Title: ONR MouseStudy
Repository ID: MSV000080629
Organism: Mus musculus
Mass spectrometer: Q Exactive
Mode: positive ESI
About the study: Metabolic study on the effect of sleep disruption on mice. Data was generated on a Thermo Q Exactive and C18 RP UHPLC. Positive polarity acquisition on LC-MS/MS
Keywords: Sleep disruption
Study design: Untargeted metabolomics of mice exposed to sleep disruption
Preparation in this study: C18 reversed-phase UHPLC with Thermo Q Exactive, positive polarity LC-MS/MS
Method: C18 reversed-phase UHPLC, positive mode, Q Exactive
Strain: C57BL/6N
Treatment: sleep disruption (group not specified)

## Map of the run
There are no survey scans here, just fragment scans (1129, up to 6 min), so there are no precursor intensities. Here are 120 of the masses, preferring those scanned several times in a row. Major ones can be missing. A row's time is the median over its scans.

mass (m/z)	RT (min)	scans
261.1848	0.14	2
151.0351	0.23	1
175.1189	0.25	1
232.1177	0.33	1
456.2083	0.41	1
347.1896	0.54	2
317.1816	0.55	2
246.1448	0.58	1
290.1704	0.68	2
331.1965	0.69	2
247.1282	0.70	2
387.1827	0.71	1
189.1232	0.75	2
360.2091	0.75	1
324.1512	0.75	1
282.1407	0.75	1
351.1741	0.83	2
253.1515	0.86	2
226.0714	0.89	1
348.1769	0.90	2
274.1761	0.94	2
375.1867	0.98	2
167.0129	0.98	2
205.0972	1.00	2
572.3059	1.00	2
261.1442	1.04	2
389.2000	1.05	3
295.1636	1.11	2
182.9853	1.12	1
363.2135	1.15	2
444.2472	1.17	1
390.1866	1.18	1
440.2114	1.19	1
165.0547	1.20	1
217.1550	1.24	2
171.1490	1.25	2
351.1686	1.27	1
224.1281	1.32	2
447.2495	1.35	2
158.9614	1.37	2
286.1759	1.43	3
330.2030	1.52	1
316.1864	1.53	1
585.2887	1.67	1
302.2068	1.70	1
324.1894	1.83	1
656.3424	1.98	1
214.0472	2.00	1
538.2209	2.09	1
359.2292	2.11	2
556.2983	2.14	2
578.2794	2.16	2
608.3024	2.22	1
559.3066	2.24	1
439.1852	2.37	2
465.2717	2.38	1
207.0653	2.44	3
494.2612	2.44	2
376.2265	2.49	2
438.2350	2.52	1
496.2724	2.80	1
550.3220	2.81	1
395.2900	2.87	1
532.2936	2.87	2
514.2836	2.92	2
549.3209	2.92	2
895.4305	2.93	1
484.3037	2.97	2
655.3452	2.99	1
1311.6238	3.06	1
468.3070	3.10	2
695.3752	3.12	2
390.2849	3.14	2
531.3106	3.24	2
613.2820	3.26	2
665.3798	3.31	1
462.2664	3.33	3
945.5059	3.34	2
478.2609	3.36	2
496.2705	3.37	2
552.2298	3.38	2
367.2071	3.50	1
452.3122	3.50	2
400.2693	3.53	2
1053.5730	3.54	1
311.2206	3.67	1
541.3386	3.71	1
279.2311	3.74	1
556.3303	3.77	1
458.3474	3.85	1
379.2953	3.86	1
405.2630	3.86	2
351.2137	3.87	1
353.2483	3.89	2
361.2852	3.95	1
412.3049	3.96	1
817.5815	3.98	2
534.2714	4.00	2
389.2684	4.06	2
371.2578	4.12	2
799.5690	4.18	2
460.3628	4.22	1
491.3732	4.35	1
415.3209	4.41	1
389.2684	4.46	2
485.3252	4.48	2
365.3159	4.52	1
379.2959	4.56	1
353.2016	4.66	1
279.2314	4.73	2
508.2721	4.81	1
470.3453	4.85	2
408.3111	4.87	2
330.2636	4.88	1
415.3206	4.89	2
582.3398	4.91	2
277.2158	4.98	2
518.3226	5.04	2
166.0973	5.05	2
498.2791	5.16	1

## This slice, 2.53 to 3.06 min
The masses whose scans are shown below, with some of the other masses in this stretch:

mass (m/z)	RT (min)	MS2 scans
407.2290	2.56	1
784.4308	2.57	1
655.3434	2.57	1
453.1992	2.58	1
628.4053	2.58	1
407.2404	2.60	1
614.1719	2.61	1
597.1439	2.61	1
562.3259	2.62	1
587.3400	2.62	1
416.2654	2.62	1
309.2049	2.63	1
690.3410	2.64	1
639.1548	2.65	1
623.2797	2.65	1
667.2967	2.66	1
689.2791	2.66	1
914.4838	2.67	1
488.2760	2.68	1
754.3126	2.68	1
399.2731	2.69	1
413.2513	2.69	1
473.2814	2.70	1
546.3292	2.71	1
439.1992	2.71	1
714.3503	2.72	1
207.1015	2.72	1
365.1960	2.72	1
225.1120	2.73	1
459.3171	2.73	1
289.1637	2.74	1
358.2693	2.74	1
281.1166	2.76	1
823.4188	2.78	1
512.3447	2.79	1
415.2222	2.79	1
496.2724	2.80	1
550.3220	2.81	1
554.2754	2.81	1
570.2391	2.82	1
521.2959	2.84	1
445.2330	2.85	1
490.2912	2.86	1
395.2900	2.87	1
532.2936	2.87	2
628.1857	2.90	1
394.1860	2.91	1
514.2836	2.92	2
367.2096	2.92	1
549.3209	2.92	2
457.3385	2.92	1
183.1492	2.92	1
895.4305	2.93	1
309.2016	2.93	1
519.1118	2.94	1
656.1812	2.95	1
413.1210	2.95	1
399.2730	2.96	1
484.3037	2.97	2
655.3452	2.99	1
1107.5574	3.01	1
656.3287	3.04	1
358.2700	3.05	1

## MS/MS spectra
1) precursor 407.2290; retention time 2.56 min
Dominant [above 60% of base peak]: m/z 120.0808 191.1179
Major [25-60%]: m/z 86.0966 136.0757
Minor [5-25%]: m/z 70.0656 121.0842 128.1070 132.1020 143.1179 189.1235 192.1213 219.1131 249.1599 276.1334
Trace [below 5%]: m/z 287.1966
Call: C20H31N4O5+; most likely C20H30N4O5 as [M+H]+. No structure assigned. Class: Polypeptides.
Candidates for C20H30N4O5 [M+H]+, with the chance of each:
- CCC(C)C(NC(=O)CNC(=O)C(Cc1ccccc1)NC(=O)C(C)N)C(=O)O (in silico) (0.10)
- CC(C)CC(NC(=O)CNC(=O)C(Cc1ccccc1)NC(=O)C(C)N)C(=O)O (in silico) (0.03)
- not listed (0.87)

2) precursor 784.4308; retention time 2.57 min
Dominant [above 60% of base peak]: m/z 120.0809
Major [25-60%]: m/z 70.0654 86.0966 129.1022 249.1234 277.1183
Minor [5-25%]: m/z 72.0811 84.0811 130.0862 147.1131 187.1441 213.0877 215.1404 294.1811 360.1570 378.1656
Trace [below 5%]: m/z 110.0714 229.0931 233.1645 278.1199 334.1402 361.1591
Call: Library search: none. No formula scored well. Low-mass fragments fit 129.1022 C6H13N2O+, 120.0809 C8H10N+, 86.0966 C5H12N+, 84.0811 C5H10N+, 70.0654 C4H8N+. Commonly read as 120.0809 (phenylalanine immonium), 86.0966 (leucine or isoleucine immonium), 84.0811 (lysine or pipecolate immonium), though other structures fit.

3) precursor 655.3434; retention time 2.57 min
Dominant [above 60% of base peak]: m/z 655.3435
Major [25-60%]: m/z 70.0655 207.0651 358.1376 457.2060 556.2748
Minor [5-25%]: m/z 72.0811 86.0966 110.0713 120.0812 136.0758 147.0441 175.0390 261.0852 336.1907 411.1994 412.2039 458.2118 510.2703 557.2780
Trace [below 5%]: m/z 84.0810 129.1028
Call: Best ion formula, uncertain: C31H48N6NaO8+.

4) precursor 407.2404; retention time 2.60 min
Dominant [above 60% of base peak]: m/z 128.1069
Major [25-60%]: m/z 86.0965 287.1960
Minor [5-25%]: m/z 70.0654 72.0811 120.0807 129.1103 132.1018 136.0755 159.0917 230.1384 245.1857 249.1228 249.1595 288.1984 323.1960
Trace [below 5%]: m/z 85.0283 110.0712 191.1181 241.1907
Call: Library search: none. No formula scored well. Low-mass fragments fit 159.0917 C10H11N2+, 120.0807 C8H10N+, 86.0965 C5H12N+, 72.0811 C4H10N+, 70.0654 C4H8N+. Commonly read as 120.0807 (phenylalanine immonium), 86.0965 (leucine or isoleucine immonium), though other structures fit.

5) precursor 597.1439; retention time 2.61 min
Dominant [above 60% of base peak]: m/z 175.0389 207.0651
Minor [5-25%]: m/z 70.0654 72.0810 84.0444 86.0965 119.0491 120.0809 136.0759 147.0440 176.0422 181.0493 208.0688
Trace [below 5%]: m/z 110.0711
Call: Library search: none. No formula scored well. Low-mass fragments fit 136.0759 C8H10NO+, 120.0809 C8H10N+, 86.0965 C5H12N+, 72.0810 C4H10N+, 70.0654 C4H8N+.

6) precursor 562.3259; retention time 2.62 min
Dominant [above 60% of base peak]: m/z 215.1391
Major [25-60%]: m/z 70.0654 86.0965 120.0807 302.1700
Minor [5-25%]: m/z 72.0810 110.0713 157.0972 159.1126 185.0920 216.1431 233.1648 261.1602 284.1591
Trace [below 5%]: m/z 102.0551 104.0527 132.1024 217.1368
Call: Best ion formula, uncertain: C28H44N5O7+. This scan alone may not settle the call.

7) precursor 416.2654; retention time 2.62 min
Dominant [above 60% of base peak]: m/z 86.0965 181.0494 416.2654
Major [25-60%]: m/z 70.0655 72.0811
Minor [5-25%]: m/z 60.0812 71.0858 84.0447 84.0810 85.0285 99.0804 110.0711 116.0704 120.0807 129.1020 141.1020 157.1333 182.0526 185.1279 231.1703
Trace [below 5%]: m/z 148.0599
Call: C21H38NO7+; most likely C21H37NO7 as [M+H]+. No structure assigned. This scan alone may not settle the call.

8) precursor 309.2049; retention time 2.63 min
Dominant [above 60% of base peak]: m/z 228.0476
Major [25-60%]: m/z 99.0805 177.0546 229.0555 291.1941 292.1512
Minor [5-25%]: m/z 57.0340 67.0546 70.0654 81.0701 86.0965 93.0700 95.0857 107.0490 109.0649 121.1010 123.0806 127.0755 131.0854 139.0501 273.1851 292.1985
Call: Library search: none. No formula scored well. Losses from the precursor: H2O to 291.1941, 2 H2O to 273.1851. Low-mass fragments fit 109.0649 C7H9O+, 99.0805 C6H11O+, 81.0701 C6H9+, 67.0546 C5H7+, 57.0340 C3H5O+.

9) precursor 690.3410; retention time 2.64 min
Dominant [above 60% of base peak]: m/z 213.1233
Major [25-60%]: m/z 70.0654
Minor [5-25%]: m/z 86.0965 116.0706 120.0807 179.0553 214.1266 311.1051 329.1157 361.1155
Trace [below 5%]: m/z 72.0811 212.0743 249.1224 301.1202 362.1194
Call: C30H52N5O11S+; most likely C30H51N5O11S as [M+H]+. No structure assigned.
Candidates for C30H51N5O11S [M+H]+, with the chance of each:
- CSCCC(NCC(=O)C(O)C(O)C(O)CO)C(=O)NC(C)C(=O)NC(CC(C)C)C(=O)N1CCCC1C(=O)N1CCCC1C(=O)O (in silico) (0.20)
- not listed (0.80)

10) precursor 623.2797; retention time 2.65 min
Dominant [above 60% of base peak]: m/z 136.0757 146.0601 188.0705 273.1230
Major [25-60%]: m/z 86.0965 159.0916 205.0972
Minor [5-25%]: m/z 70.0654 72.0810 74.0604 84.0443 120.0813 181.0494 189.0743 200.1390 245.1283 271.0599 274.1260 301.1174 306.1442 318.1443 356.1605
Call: Best ion formula, uncertain: C31H39N6O8+.

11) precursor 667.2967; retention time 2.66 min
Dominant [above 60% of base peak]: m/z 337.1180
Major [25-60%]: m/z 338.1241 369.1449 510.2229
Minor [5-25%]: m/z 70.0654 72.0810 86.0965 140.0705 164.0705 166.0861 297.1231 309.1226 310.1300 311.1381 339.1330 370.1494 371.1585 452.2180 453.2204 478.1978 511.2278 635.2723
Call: Best ion formula, uncertain: C34H43N4O10+.

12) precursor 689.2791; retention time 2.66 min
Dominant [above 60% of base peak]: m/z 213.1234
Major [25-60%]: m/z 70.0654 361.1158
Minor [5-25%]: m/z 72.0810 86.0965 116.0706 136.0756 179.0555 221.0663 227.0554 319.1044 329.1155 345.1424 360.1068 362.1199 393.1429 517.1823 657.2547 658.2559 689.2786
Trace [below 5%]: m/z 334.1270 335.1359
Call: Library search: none. No formula scored well. Losses from the precursor: CH4O to 657.2547. Low-mass fragments fit 116.0706 C5H10NO2+, 86.0965 C5H12N+, 72.0810 C4H10N+, 70.0654 C4H8N+. Commonly read as 86.0965 (leucine or isoleucine immonium), 70.0654 (proline immonium), though other structures fit.

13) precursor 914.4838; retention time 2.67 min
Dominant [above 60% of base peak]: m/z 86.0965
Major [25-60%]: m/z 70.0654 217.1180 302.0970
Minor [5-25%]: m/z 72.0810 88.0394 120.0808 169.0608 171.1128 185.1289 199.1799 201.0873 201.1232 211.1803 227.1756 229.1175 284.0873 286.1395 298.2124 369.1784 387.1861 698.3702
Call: Best ion formula, uncertain: C40H68N9O15+.

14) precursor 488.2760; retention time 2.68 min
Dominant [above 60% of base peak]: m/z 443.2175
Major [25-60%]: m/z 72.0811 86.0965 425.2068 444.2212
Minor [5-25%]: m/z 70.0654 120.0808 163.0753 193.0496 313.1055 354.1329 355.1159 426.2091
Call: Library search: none. No formula scored well. Losses from the precursor: C2H7N to 443.2175. Low-mass fragments fit 120.0808 C8H10N+, 86.0965 C5H12N+, 72.0811 C4H10N+, 70.0654 C4H8N+. Commonly read as 86.0965 (leucine or isoleucine immonium), though other structures fit.

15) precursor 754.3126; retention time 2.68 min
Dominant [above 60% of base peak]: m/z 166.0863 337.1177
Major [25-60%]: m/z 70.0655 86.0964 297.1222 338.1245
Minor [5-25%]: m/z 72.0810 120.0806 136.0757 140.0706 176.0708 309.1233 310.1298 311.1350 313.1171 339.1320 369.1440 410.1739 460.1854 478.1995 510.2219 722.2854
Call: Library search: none. No formula scored well. Low-mass fragments fit 136.0757 C8H10NO+, 120.0806 C8H10N+, 86.0964 C5H12N+, 72.0810 C4H10N+, 70.0655 C4H8N+. Commonly read as 136.0757 (tyrosine immonium), 86.0964 (leucine or isoleucine immonium), 70.0655 (proline immonium), though other structures fit.

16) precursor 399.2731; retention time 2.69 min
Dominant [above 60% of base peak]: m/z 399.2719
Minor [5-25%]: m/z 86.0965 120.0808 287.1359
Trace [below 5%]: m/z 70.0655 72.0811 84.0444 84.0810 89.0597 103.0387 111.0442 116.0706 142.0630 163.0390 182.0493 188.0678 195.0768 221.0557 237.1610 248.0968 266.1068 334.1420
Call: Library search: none. No formula scored well. Low-mass fragments fit 120.0808 C8H10N+, 86.0965 C5H12N+, 84.0810 C5H10N+, 72.0811 C4H10N+, 70.0655 C4H8N+. Commonly read as 120.0808 (phenylalanine immonium), 86.0965 (leucine or isoleucine immonium), 84.0810 (lysine or pipecolate immonium), though other structures fit.

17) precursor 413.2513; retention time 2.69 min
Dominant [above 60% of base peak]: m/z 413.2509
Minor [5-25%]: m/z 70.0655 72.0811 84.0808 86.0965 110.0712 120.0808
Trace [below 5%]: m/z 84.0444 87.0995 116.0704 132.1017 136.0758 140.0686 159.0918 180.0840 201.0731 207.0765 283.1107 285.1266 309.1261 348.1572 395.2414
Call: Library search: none. Tentative formulas, best first: C18H33N6O5+, score 0.12. Losses from the precursor: H2O to 395.2414. Low-mass fragments fit 120.0808 C8H10N+, 86.0965 C5H12N+, 84.0808 C5H10N+, 72.0811 C4H10N+, 70.0655 C4H8N+. Commonly read as 120.0808 (phenylalanine immonium), 86.0965 (leucine or isoleucine immonium), 84.0808 (lysine or pipecolate immonium), though other structures fit.

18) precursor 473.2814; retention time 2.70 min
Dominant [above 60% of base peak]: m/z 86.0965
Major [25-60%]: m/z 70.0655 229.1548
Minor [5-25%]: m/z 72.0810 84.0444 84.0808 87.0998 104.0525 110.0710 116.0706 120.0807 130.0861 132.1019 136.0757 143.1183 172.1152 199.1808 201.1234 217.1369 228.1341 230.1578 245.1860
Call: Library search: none. No formula scored well. Low-mass fragments fit 120.0807 C8H10N+, 86.0965 C5H12N+, 84.0808 C5H10N+, 72.0810 C4H10N+, 70.0655 C4H8N+. Commonly read as 86.0965 (leucine or isoleucine immonium), 70.0655 (proline immonium), though other structures fit.

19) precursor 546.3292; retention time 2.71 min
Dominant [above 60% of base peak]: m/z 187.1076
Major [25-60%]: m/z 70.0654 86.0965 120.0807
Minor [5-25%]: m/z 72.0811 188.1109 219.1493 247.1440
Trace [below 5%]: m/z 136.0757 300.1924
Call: C28H44N5O6+; most likely C28H43N5O6 as [M+H]+. No structure assigned. Class: Polypeptides.

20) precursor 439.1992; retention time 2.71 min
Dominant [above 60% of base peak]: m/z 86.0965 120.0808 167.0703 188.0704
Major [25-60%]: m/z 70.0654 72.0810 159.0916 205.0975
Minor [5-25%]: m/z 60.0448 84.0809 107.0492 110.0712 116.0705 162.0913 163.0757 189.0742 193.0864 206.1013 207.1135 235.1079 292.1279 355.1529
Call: Tentatively NC(Cc1ccccc1)C(=O)NC(CO)C(=O)NC(Cc1c[nH]c2ccccc12)C(=O)O or a related isomer (C23H26N4O5, [M+H]+).
Candidates for C23H26N4O5 [M+H]+, with the chance of each:
- NC(CO)C(=O)NC(Cc1ccccc1)C(=O)NC(Cc1c[nH]c2ccccc12)C(=O)O (0.11)
- NC(Cc1ccccc1)C(=O)NC(CO)C(=O)NC(Cc1c[nH]c2ccccc12)C(=O)O (0.11)
- not listed (0.78)

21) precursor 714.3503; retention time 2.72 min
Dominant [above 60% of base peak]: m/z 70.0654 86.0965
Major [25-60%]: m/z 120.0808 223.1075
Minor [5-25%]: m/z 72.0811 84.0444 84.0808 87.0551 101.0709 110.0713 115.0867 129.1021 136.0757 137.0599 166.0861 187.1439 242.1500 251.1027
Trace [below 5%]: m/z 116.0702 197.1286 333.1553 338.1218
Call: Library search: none. No formula scored well. Low-mass fragments fit 136.0757 C8H10NO+, 120.0808 C8H10N+, 86.0965 C5H12N+, 72.0811 C4H10N+, 70.0654 C4H8N+. Commonly read as 136.0757 (tyrosine immonium), 120.0808 (phenylalanine immonium), 86.0965 (leucine or isoleucine immonium), though other structures fit.

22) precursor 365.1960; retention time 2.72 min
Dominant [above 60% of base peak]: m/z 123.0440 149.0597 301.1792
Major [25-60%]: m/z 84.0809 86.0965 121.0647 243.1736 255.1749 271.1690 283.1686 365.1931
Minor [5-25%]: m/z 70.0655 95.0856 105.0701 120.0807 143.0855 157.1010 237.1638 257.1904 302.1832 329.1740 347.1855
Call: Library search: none. Tentative formulas, best first: C21H25N4O2+, score 0.11. Losses from the precursor: H2O to 347.1855, 2 H2O to 329.1740, CH2O2 + H2O to 301.1792. Low-mass fragments fit 157.1010 C12H13+, 120.0807 C8H10N+, 86.0965 C5H12N+, 84.0809 C5H10N+, 70.0655 C4H8N+. Commonly read as 120.0807 (phenylalanine immonium), 86.0965 (leucine or isoleucine immonium), 84.0809 (lysine or pipecolate immonium), though other structures fit.

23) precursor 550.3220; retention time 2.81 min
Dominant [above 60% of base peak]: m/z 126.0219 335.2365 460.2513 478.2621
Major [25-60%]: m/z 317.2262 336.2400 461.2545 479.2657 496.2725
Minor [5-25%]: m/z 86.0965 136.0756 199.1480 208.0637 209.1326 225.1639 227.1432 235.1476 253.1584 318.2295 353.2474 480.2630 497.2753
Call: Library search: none. No formula scored well. Low-mass fragments fit 86.0965 C5H12N+. Commonly read as 86.0965 (leucine or isoleucine immonium), though other structures fit.

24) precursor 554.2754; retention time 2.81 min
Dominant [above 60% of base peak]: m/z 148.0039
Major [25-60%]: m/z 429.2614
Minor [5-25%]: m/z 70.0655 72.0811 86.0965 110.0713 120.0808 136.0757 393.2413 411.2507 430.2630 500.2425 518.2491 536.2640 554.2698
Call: Best ion formula, uncertain: C26H45NNaO8S+. Class: Steroids and steroid derivatives.
Candidates for C26H45NO8S [M+Na]+, with the chance of each:
- CC(CCC(=O)NCCS(=O)(=O)O)C1CCC2C3C(O)CC4C(O)C(O)CCC4(C)C3CC(O)C12C (0.05)
- CC(CCC(=O)NCCS(=O)(=O)O)C1CCC2(O)C3C(O)CC4CC(O)CC(O)C4(C)C3CCC12C (0.04)
- CC(CCC(=O)NCCS(=O)(=O)O)C1CCC2C3C(O)C(O)C4CC(O)CCC4(C)C3CC(O)C12C (in silico) (0.03)
- not listed (0.88)

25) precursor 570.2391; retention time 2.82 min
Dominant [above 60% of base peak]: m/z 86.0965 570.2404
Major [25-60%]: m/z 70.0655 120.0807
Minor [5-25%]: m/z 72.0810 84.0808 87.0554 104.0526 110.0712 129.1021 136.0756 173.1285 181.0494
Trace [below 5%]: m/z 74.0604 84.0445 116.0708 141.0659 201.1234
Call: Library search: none. No formula scored well. Low-mass fragments fit 120.0807 C8H10N+, 110.0712 C5H8N3+, 86.0965 C5H12N+, 72.0810 C4H10N+, 70.0655 C4H8N+. Commonly read as 120.0807 (phenylalanine immonium), 110.0712 (histidine immonium), 86.0965 (leucine or isoleucine immonium), though other structures fit.

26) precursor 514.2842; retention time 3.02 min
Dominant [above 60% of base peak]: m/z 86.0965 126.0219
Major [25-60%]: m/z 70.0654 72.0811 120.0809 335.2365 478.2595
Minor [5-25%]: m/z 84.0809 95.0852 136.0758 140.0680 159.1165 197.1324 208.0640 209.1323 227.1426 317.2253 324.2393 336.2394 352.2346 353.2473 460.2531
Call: C26H44NO7S+; most likely C26H43NO7S as [M+H]+. No structure assigned. Class: Steroids and steroid derivatives.
Candidates for C26H43NO7S [M+H]+, with the chance of each:
- 7-oxo-taurodeoxycholate, CC(CCC(=O)NCCS(=O)(=O)O)C1CCC2C3C(=O)CC4CC(O)CCC4(C)C3CC(O)C12C (0.18)
- CC(CCC(=O)NCCS(=O)(=O)O)C1CCC2C3C(=O)C(O)C4CC(O)CCC4(C)C3CCC12C (in silico) (0.04)
- CC(CCC(=O)NCCS(=O)(=O)O)C1CC(O)C2=C3CCC4CC(O)CCC4(C)C3CC(O)C21C (in silico) (0.03)
- not listed (0.75)

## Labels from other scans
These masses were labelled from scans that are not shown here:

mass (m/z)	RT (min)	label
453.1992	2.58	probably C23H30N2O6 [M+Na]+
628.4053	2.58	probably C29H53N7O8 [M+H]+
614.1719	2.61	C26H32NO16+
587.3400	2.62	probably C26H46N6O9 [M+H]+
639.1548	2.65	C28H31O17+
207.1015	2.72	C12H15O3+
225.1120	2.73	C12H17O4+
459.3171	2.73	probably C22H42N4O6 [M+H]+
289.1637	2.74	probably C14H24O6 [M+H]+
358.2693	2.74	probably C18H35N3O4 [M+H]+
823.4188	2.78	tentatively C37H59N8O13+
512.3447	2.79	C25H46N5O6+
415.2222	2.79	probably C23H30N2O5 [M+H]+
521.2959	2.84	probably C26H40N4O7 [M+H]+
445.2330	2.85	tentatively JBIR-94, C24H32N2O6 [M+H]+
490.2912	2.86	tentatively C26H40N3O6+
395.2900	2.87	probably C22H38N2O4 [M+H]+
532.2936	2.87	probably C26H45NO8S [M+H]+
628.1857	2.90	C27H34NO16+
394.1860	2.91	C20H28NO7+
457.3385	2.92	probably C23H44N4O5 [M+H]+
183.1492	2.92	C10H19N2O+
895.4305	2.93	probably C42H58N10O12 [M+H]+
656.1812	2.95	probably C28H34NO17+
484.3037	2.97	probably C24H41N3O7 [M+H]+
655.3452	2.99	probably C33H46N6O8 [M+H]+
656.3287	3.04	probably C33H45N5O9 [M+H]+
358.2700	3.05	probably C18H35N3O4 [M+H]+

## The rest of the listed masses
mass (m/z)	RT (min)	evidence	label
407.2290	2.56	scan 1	probably C20H30N4O5 [M+H]+
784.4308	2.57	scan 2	unknown
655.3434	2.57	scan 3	tentatively C31H48N6NaO8+
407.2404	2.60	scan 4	unknown
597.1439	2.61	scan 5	unknown
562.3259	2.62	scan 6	tentatively C28H44N5O7+
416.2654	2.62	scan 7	probably C21H37NO7 [M+H]+
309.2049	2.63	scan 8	unknown
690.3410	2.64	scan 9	probably C30H51N5O11S [M+H]+
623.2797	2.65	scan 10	tentatively C31H39N6O8+
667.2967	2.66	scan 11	tentatively C34H43N4O10+
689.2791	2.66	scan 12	unknown
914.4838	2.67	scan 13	tentatively C40H68N9O15+
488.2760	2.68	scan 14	unknown
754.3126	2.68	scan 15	unknown
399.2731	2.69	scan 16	unknown
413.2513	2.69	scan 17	unknown
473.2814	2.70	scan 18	unknown
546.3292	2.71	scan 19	probably C28H43N5O6 [M+H]+
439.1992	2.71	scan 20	tentatively NC(Cc1ccccc1)C(=O)NC(CO)C(=O)NC(Cc1c[nH]c2ccccc12)C(=O)O or an isomer, C23H26N4O5 [M+H]+
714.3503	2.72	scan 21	unknown
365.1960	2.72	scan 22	unknown
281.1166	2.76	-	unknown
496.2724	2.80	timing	probably [M+H-2H2O]+ of the molecule that gives 532.2936 (C26H45NO8S)
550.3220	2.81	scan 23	unknown
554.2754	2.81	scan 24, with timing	probably [M+Na]+ of the molecule that gives 532.2936 (C26H45NO8S)
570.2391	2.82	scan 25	unknown
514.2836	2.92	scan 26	probably C26H43NO7S [M+H]+
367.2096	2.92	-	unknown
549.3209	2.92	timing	probably [M+NH4]+ of the molecule that gives 532.2936 (C26H45NO8S)
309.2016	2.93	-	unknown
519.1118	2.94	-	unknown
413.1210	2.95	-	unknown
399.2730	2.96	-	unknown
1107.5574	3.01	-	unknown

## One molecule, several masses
- At 2.87 min, 4 masses probably come from one molecule, C26H45NO8S: 532.2936 [M+H]+, 554.2754 [M+Na]+, 549.3209 [M+NH4]+ and 496.2724 [M+H-2H2O]+.